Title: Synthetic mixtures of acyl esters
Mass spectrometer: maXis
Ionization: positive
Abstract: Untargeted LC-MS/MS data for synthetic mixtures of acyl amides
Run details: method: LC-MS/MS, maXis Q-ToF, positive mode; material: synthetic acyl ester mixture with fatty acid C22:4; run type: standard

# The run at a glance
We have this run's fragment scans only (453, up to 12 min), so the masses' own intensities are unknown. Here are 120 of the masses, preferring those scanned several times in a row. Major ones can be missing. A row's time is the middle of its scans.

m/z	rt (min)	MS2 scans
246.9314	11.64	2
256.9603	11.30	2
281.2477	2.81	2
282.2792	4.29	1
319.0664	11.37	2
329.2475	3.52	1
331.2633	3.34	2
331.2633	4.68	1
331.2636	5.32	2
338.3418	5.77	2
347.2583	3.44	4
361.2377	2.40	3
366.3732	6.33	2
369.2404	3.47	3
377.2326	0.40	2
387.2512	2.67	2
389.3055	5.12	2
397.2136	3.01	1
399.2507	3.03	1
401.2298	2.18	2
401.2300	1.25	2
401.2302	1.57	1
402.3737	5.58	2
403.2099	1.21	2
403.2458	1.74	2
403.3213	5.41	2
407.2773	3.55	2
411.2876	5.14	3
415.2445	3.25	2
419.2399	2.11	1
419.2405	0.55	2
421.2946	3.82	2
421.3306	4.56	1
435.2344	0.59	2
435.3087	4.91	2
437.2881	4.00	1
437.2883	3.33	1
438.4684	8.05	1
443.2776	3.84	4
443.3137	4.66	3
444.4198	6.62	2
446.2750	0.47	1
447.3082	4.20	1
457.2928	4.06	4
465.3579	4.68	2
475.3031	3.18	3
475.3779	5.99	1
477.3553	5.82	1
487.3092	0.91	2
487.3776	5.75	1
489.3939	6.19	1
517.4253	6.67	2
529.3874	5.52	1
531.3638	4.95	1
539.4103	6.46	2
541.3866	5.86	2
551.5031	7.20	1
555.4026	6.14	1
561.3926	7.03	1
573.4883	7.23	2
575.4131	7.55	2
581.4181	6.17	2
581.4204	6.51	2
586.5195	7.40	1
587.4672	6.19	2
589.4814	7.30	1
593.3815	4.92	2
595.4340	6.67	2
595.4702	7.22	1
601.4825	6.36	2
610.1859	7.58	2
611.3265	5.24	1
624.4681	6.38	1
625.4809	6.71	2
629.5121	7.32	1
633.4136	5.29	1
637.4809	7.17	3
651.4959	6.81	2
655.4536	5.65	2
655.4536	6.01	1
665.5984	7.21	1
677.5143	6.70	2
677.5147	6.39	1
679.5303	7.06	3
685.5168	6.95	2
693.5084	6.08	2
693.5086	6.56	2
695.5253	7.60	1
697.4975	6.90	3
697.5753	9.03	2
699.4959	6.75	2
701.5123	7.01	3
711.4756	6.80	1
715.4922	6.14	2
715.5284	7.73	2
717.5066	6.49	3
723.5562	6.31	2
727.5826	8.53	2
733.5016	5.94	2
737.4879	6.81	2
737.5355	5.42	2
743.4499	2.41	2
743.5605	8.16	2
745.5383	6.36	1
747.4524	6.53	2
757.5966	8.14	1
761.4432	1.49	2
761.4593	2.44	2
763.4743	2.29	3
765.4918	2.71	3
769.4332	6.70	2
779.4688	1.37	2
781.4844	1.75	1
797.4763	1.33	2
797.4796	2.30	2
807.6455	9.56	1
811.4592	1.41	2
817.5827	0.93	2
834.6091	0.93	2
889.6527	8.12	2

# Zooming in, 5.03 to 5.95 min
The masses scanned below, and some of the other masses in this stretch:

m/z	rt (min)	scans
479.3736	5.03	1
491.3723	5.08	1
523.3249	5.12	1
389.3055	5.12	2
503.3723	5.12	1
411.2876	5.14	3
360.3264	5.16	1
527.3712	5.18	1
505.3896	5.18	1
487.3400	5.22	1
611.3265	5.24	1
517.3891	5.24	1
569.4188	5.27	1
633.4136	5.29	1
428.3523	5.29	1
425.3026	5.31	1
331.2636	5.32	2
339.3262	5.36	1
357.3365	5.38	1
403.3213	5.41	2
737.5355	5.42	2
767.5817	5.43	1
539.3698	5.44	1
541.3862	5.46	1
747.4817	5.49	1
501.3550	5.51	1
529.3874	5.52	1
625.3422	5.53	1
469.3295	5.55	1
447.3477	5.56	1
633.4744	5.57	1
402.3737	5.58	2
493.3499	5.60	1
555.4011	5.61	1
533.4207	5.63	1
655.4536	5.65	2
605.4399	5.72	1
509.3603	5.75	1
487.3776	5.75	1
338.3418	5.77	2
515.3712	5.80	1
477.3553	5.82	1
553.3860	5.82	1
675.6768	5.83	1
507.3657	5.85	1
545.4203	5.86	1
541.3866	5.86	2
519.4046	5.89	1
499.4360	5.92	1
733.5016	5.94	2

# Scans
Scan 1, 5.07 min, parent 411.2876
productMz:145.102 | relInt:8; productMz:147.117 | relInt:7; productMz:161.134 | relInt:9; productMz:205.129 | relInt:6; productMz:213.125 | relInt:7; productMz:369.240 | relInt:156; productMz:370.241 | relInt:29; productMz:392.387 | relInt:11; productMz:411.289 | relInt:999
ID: Losses from the precursor: C3H6 to 369.240. Formula candidates: C20H44O6P+ 0.13.

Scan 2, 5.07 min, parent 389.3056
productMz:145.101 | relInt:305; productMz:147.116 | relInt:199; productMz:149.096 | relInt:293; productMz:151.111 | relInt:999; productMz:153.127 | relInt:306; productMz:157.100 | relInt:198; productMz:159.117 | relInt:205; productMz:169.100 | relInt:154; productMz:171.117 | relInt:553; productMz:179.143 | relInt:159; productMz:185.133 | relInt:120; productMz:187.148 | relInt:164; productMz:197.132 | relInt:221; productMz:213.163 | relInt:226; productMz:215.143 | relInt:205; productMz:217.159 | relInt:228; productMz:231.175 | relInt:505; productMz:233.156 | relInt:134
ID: Best ion formula, uncertain: C25H41O3+. This scan alone may not settle the call. (p = 0.77).
Assigned peaks: 149.096 = C10H13O+; 151.111 = C10H15O+; 153.127 = C10H17O+; 157.100 = C12H13+; 159.117 = C12H15+; 169.100 = C13H13+; 171.117 = C13H15+; 179.143 = C12H19O+; 187.148 = C14H19+; 197.132 = C15H17+; 213.163 = C16H21+ loss of C9H20O3; 215.143 = C15H19O+ loss of C10H22O2; 217.159 = C15H21O+ loss of C10H20O2

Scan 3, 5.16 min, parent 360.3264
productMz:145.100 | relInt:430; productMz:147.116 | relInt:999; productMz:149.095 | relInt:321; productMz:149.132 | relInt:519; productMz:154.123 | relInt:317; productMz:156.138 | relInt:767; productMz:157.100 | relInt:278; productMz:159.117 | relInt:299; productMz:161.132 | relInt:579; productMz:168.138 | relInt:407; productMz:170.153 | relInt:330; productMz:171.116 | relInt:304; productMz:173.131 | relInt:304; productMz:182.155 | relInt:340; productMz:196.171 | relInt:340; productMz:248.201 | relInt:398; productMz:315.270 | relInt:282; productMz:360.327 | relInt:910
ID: Best ion formula, uncertain: C24H42NO+. (p = 0.55).
Chance of each structure for C24H41NO [M+H]+: pachyaximine A, COC1CCC2(C)C(=CCC3C2CCC2(C)C3CCC2C(C)N(C)C)C1 (0.07); CC(CCCN)C1CCC2C3CC=C4CC(O)CCC4(C)C3CCC12C (0.03); other (0.90)
Assigned peaks: 149.095 = C10H13O+; 149.132 = C11H17+; 154.123 = C9H16NO+; 156.138 = C9H18NO+; 157.100 = C12H13+; 159.117 = C12H15+; 161.132 = C12H17+ loss of C12H25NO; 168.138 = C10H18NO+ loss of C14H24; 170.153 = C10H20NO+ loss of C14H22; 171.116 = C13H15+; 248.201 = C16H26NO+ loss of C8H16; 360.327 = precursor

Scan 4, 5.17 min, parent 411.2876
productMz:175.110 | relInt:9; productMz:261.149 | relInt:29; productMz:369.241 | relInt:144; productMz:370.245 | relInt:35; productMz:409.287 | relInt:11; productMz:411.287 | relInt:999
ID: Best ion formula, uncertain: C25H40NaO3+. Another ion of the same compound would help confirm this.

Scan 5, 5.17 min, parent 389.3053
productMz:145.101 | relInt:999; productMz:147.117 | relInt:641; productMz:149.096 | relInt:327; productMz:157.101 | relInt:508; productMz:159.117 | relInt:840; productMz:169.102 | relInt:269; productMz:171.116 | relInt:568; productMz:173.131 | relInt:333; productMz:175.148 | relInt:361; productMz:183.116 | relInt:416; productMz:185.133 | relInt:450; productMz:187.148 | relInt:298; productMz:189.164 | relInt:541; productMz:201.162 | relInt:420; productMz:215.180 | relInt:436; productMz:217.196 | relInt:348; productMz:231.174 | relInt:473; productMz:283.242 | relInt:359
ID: Best ion formula, uncertain: C25H41O3+. (p = 0.80).
Assigned peaks: 149.096 = C10H13O+; 157.101 = C12H13+; 159.117 = C12H15+; 171.116 = C13H15+; 175.148 = C13H19+; 183.116 = C14H15+; 185.133 = C14H17+; 187.148 = C14H19+; 189.164 = C14H21+; 201.162 = C15H21+ loss of C10H20O3; 231.174 = C16H23O+ loss of C9H18O2; 283.242 = C21H31+ loss of C4H10O3

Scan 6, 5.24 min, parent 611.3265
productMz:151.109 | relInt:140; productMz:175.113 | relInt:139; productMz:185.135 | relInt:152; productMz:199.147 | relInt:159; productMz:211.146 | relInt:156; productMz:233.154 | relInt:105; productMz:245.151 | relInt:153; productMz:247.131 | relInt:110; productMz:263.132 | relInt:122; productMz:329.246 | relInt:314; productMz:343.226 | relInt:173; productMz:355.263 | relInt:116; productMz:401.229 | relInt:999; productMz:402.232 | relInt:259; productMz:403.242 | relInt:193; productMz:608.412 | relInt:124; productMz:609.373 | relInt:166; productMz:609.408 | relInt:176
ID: Unassigned.

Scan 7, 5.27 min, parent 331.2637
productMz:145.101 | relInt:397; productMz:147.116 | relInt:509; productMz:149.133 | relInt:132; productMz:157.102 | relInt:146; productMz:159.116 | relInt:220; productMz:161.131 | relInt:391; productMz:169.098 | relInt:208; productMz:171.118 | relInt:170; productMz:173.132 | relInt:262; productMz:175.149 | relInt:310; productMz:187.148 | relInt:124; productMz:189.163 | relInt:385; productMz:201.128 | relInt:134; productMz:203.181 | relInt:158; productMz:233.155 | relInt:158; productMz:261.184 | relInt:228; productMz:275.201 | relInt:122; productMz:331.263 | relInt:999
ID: Best ion formula, uncertain: C22H35O2+. Possibly formed in the source.

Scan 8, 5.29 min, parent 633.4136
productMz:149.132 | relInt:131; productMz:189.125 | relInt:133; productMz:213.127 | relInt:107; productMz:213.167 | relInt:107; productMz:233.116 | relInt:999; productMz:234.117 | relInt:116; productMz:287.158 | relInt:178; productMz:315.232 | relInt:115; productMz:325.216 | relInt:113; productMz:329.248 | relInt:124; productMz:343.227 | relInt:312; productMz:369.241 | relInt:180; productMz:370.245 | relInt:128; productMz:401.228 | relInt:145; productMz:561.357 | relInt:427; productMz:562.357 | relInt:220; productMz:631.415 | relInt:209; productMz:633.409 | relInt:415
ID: Fragments with one fitting formula: 149.132 C11H17+.

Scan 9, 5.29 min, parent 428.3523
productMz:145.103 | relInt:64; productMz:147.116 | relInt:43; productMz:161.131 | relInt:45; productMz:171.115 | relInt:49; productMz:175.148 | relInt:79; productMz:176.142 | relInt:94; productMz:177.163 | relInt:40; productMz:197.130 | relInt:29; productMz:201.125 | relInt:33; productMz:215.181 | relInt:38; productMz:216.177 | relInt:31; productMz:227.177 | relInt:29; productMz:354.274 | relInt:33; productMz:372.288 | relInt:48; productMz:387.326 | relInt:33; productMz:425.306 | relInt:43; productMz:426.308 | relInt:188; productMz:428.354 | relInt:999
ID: Losses from the precursor: C4H8 to 372.288.

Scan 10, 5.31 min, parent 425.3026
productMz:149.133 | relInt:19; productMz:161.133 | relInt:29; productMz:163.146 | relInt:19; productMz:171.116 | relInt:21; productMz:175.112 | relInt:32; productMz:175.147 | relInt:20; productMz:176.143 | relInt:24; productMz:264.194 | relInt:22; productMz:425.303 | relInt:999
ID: Best ion formula, uncertain: C26H42NaO3+. (p = 0.69).
Chance of each structure for C26H42O3 [M+Na]+: CCOC(=O)CCC(C)C1CCC2C3CCC4=CC(O)CCC4(C)C3CCC12C (0.22); other (0.78)
Assigned peaks: 149.133 = C11H17+; 171.116 = C13H15+; 175.112 = C12H15O+; 175.147 = C13H19+; 425.303 = precursor

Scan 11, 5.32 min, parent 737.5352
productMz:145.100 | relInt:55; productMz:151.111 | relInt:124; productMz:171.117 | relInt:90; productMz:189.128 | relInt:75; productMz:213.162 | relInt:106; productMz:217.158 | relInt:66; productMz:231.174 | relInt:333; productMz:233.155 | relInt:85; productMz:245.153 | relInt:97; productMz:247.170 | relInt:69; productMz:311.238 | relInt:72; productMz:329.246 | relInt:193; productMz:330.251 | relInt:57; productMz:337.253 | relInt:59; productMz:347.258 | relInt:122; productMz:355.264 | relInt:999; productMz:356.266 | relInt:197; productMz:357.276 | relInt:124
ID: Fragments with one fitting formula: 171.117 C13H15+, 151.111 C10H15O+.

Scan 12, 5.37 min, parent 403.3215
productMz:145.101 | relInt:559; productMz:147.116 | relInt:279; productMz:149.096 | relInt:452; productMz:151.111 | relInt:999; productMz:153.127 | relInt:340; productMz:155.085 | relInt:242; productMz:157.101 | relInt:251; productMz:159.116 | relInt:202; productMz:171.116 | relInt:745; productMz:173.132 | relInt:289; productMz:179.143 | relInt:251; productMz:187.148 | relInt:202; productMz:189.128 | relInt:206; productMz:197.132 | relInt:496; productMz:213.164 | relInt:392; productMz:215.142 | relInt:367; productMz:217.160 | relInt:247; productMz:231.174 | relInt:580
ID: Fragments with one fitting formula: 173.132 C13H17+, 171.116 C13H15+, 159.116 C12H15+, 157.101 C12H13+, 151.111 C10H15O+, 149.096 C10H13O+. Formula candidates: C26H43O3+ 0.40.

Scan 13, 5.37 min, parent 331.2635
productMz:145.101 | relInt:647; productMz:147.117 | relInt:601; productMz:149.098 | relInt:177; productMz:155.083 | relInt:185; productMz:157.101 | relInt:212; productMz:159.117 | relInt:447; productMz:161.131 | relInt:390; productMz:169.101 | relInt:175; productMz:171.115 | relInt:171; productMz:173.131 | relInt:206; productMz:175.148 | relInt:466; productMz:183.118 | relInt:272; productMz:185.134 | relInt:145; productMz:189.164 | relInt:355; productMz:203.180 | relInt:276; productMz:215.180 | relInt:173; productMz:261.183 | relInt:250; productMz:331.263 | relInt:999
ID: Likely formula C22H34O2 ([M+H]+, ion C22H35O2+). (p = 0.76).
Assigned peaks: 157.101 = C12H13+ loss of C10H22O2; 159.117 = C12H15+ loss of C10H20O2; 169.101 = C13H13+; 171.115 = C13H15+ loss of C9H20O2; 175.148 = C13H19+ loss of C9H16O2; 189.164 = C14H21+ loss of C8H14O2; 331.263 = precursor

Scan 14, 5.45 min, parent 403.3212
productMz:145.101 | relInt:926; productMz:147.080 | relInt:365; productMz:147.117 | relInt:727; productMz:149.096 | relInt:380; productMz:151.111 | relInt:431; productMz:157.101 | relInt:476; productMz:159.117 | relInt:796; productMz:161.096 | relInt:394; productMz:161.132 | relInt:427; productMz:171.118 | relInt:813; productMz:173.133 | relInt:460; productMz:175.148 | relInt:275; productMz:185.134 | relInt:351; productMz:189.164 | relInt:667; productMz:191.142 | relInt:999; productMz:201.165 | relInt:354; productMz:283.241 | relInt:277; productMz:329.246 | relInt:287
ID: Best ion formula, uncertain: C26H43O3+. (p = 0.55).
Assigned peaks: 147.080 = C10H11O+; 149.096 = C10H13O+; 151.111 = C10H15O+; 157.101 = C12H13+; 159.117 = C12H15+; 161.096 = C11H13O+; 161.132 = C12H17+; 175.148 = C13H19+; 189.164 = C14H21+; 191.142 = C13H19O+; 283.241 = C21H31+ loss of C5H12O3; 329.246 = C22H33O2+ loss of C4H10O

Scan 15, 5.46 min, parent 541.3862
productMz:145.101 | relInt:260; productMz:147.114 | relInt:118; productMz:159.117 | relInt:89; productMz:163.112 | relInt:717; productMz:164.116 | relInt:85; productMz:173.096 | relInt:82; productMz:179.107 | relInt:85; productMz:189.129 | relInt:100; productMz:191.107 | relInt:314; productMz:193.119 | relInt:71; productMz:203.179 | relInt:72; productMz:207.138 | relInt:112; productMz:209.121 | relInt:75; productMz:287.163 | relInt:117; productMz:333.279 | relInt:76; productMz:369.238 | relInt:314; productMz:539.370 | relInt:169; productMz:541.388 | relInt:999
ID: Best ion formula, uncertain: C32H54NaO5+. Another ion of the same compound would help confirm this. (p = 0.51).
Assigned peaks: 159.117 = C12H15+; 163.112 = C11H15O+; 173.096 = C12H13O+; 179.107 = C11H15O2+; 191.107 = C12H15O2+; 193.119 = C10H18NaO2+; 203.179 = C15H23+; 207.138 = C13H19O2+; 287.163 = C18H23O3+; 333.279 = C22H37O2+; 369.238 = C22H34NaO3+ loss of C10H20O2; 541.388 = precursor

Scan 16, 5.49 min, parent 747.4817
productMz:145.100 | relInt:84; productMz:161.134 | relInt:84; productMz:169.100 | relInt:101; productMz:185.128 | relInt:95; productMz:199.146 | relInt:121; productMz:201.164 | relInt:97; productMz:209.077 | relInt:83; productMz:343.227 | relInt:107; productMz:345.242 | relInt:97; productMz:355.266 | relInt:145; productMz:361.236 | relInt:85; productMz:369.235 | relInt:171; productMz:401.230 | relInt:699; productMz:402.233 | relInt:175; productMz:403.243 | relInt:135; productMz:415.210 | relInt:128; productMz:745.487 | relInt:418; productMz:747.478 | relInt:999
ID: Best ion formula, uncertain: C44H68NaO8+.

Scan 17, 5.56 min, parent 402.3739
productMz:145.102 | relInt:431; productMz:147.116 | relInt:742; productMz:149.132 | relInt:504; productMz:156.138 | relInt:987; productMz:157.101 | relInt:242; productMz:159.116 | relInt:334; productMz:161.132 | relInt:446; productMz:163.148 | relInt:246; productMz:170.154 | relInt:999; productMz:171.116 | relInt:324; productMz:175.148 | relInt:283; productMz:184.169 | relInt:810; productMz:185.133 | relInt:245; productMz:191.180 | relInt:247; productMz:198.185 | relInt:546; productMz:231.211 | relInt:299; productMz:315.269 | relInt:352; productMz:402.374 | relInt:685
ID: Tentatively N-pentyldocosa-7,10,13,16-tetraenamide, CCCCCC=CCC=CCC=CCC=CCCCCCC(=O)NCCCCC or a related isomer (C27H47NO, [M+H]+). (p = 0.59).
Assigned peaks: 149.132 = C11H17+; 156.138 = C9H18NO+; 157.101 = C12H13+; 159.116 = C12H15+; 161.132 = C12H17+; 163.148 = C12H19+; 170.154 = C10H20NO+; 171.116 = C13H15+; 175.148 = C13H19+; 184.169 = C11H22NO+; 185.133 = C14H17+; 191.180 = C14H23+; 198.185 = C12H24NO+; 402.374 = precursor

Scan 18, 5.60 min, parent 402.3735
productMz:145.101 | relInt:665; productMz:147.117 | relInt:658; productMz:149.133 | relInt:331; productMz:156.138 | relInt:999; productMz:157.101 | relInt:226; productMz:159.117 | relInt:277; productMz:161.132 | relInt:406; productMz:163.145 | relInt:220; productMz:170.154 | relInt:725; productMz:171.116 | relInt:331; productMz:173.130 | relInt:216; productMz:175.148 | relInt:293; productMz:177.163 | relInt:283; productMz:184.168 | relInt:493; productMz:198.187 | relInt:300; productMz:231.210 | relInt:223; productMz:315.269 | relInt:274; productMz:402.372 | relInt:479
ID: Tentatively N-pentyldocosa-7,10,13,16-tetraenamide, CCCCCC=CCC=CCC=CCC=CCCCCCC(=O)NCCCCC or a related isomer (C27H47NO, [M+H]+). (p = 0.59).
Assigned peaks: 149.133 = C11H17+; 156.138 = C9H18NO+; 157.101 = C12H13+; 159.117 = C12H15+; 161.132 = C12H17+; 170.154 = C10H20NO+; 171.116 = C13H15+; 175.148 = C13H19+; 177.163 = C13H21+; 184.168 = C11H22NO+; 231.210 = C17H27+ loss of C10H21NO; 402.372 = precursor

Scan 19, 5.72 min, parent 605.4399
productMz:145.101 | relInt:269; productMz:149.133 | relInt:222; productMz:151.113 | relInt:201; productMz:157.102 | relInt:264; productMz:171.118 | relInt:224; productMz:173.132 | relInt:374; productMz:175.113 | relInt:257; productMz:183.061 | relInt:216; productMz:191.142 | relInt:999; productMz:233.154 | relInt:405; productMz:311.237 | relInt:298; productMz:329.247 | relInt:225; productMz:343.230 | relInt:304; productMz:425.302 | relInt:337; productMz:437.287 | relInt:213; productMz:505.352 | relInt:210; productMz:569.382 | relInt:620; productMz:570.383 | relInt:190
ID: Fragments with one fitting formula: 173.132 C13H17+.

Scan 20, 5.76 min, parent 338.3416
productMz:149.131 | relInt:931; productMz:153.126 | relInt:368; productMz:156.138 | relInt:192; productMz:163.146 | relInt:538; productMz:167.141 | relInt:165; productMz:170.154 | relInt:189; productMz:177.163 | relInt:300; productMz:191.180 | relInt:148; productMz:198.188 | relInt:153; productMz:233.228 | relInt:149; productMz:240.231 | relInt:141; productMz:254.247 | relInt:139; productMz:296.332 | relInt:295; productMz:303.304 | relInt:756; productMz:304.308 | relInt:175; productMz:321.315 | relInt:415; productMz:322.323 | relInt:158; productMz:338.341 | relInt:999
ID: A weak lead: FA 22:1 amide, C22H43NO, [M+H]+. This scan alone may not settle the call. (p = 0.53).
Assigned peaks: 149.131 = C11H17+; 156.138 = C9H18NO+ loss of C13H26; 170.154 = C10H20NO+ loss of C12H24; 177.163 = C13H21+; 240.231 = C15H30NO+ loss of C7H14; 254.247 = C16H32NO+ loss of C6H12; 303.304 = C22H39+ loss of H2O + NH3; 321.315 = C22H41O+ loss of NH3; 338.341 = precursor

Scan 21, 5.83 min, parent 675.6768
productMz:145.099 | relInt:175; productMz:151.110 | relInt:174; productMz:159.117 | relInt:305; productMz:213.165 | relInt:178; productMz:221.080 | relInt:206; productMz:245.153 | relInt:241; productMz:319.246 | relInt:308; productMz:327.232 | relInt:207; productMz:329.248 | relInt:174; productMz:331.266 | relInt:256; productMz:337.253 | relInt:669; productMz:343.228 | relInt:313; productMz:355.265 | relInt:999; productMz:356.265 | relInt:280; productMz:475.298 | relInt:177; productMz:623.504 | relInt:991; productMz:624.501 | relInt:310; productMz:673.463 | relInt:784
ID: The ion is C44H87N2O2+. This scan alone may not settle the call.

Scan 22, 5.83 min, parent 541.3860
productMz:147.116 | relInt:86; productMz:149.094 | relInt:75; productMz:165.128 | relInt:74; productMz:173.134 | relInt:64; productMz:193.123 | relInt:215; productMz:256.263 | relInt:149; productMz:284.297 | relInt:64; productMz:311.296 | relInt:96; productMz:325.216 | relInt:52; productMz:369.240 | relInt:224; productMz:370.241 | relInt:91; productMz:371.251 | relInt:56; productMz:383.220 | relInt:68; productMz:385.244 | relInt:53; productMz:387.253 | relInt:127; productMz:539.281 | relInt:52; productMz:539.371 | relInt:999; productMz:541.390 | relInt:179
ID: The ion is C32H54NaO5+. Another ion of the same compound would help confirm this.

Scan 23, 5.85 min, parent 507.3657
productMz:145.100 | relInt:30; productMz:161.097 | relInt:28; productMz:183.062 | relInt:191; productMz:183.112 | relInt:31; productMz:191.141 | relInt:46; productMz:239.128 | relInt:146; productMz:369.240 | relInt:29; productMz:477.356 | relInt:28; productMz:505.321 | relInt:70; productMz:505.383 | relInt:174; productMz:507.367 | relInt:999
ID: Best ion formula, uncertain: C28H52NaO6+. (p = 0.58).
Assigned peaks: 183.062 = C7H12NaO4+; 191.141 = C11H20NaO+; 239.128 = C13H19O4+; 507.367 = precursor

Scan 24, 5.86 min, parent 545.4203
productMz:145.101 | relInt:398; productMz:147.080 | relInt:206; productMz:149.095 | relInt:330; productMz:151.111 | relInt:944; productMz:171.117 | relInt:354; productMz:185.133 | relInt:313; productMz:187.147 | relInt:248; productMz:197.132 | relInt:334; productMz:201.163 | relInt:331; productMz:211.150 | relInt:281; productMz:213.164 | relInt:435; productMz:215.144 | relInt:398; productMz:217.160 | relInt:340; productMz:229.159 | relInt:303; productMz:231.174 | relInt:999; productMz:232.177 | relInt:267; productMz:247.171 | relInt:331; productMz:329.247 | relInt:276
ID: Best ion formula, uncertain: C34H57O5+. (p = 0.87).
Assigned peaks: 147.080 = C10H11O+; 149.095 = C10H13O+; 151.111 = C10H15O+; 171.117 = C13H15+; 187.147 = C14H19+; 197.132 = C15H17+; 201.163 = C15H21+; 213.164 = C16H21+; 231.174 = C16H23O+; 329.247 = C22H33O2+

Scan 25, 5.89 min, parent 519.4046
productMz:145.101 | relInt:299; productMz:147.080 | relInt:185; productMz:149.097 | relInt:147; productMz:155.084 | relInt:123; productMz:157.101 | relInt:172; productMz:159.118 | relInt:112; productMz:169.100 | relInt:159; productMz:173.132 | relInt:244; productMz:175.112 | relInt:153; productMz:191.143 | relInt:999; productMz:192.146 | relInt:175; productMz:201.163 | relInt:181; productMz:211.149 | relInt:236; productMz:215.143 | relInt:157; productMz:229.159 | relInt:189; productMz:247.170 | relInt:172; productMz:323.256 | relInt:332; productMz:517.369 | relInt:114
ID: Likely formula C32H54O5 ([M+H]+, ion C32H55O5+). (p = 0.83).
Assigned peaks: 147.080 = C10H11O+; 157.101 = C12H13+; 169.100 = C13H13+; 173.132 = C13H17+; 175.112 = C12H15O+; 191.143 = C13H19O+; 201.163 = C15H21+; 211.149 = C16H19+; 215.143 = C15H19O+

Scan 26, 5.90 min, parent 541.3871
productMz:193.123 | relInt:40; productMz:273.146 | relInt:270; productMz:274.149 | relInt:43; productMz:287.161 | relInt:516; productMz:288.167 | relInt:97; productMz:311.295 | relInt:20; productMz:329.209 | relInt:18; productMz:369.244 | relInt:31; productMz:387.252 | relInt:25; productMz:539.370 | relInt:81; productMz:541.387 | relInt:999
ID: Appears at about the same time as scan 25, and the two masses fit one molecule, C32H54O5, as [M+H]+ there and [M+Na]+ here. The ion is then C32H54NaO5+.
Assigned peaks: 193.123 = C12H17O2+; 273.146 = C15H22NaO3+; 287.161 = C16H24NaO3+; 387.252 = C24H35O4+; 541.387 = precursor

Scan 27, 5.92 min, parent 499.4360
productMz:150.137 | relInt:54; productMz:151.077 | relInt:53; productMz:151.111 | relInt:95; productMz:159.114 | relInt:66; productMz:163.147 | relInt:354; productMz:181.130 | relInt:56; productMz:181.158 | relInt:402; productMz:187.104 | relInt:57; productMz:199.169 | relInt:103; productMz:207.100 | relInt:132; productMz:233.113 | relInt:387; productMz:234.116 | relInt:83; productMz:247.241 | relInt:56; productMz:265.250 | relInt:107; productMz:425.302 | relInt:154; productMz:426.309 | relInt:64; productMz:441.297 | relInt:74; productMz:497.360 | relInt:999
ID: Best ion formula, uncertain: C30H59O5+.

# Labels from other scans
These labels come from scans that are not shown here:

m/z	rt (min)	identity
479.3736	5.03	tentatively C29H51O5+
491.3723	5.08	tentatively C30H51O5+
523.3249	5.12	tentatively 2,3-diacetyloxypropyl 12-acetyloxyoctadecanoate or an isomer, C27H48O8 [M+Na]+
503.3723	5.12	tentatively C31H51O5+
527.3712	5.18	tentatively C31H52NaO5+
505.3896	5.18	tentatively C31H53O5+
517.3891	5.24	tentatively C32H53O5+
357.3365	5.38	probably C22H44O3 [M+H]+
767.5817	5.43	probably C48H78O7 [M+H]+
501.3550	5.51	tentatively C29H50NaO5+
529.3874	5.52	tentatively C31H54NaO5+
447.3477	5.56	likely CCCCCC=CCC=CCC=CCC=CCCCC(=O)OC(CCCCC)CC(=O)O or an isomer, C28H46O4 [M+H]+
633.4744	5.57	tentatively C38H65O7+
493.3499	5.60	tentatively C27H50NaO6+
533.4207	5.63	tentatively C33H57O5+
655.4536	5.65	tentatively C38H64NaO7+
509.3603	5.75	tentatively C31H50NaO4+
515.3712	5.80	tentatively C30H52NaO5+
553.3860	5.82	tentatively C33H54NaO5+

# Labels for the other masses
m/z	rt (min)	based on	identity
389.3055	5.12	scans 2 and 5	tentatively C25H41O3+
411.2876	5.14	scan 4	tentatively C25H40NaO3+
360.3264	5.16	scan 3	tentatively C24H42NO+
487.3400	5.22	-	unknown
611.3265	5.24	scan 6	unknown
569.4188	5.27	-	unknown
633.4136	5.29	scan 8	unknown
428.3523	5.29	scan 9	unknown
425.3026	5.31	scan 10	tentatively C26H42NaO3+
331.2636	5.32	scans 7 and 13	probably C22H34O2 [M+H]+
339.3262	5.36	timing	probably [M+H-H2O]+ of the molecule that gives 357.3365 (C22H44O3)
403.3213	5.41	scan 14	tentatively C26H43O3+
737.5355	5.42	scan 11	unknown
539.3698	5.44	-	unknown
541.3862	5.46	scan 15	tentatively C32H54NaO5+
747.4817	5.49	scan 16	tentatively C44H68NaO8+
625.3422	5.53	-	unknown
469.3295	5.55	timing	probably [M+Na]+ of the molecule that gives 447.3477 (likely CCCCCC=CCC=CCC=CCC=CCCCC(=O)OC(CCCCC)CC(=O)O or an isomer)
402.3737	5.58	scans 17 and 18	tentatively N-pentyldocosa-7,10,13,16-tetraenamide or an isomer, C27H47NO [M+H]+
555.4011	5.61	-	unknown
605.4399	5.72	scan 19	unknown
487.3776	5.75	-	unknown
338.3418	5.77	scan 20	tentatively FA 22:1 amide, C22H43NO [M+H]+, usually a lab contaminant
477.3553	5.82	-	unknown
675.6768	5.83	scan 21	probably C44H87N2O2+
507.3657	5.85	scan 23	tentatively C28H52NaO6+
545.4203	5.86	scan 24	tentatively C34H57O5+
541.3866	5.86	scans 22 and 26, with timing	probably [M+Na]+ of the molecule that gives 519.4046 (C32H54O5)
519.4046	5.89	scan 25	probably C32H54O5 [M+H]+
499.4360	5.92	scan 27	tentatively C30H59O5+
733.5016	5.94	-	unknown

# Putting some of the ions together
- At 5.38 min, 2 masses probably come from one molecule, C22H44O3: 357.3365 [M+H]+ and 339.3262 [M+H-H2O]+.
- At 5.56 min, 2 masses probably come from one molecule, likely CCCCCC=CCC=CCC=CCC=CCCCC(=O)OC(CCCCC)CC(=O)O or an isomer (C28H46O4): 447.3477 [M+H]+ and 469.3295 [M+Na]+.
- At 5.89 min, 2 masses probably come from one molecule, C32H54O5: 519.4046 [M+H]+ and 541.3866 [M+Na]+.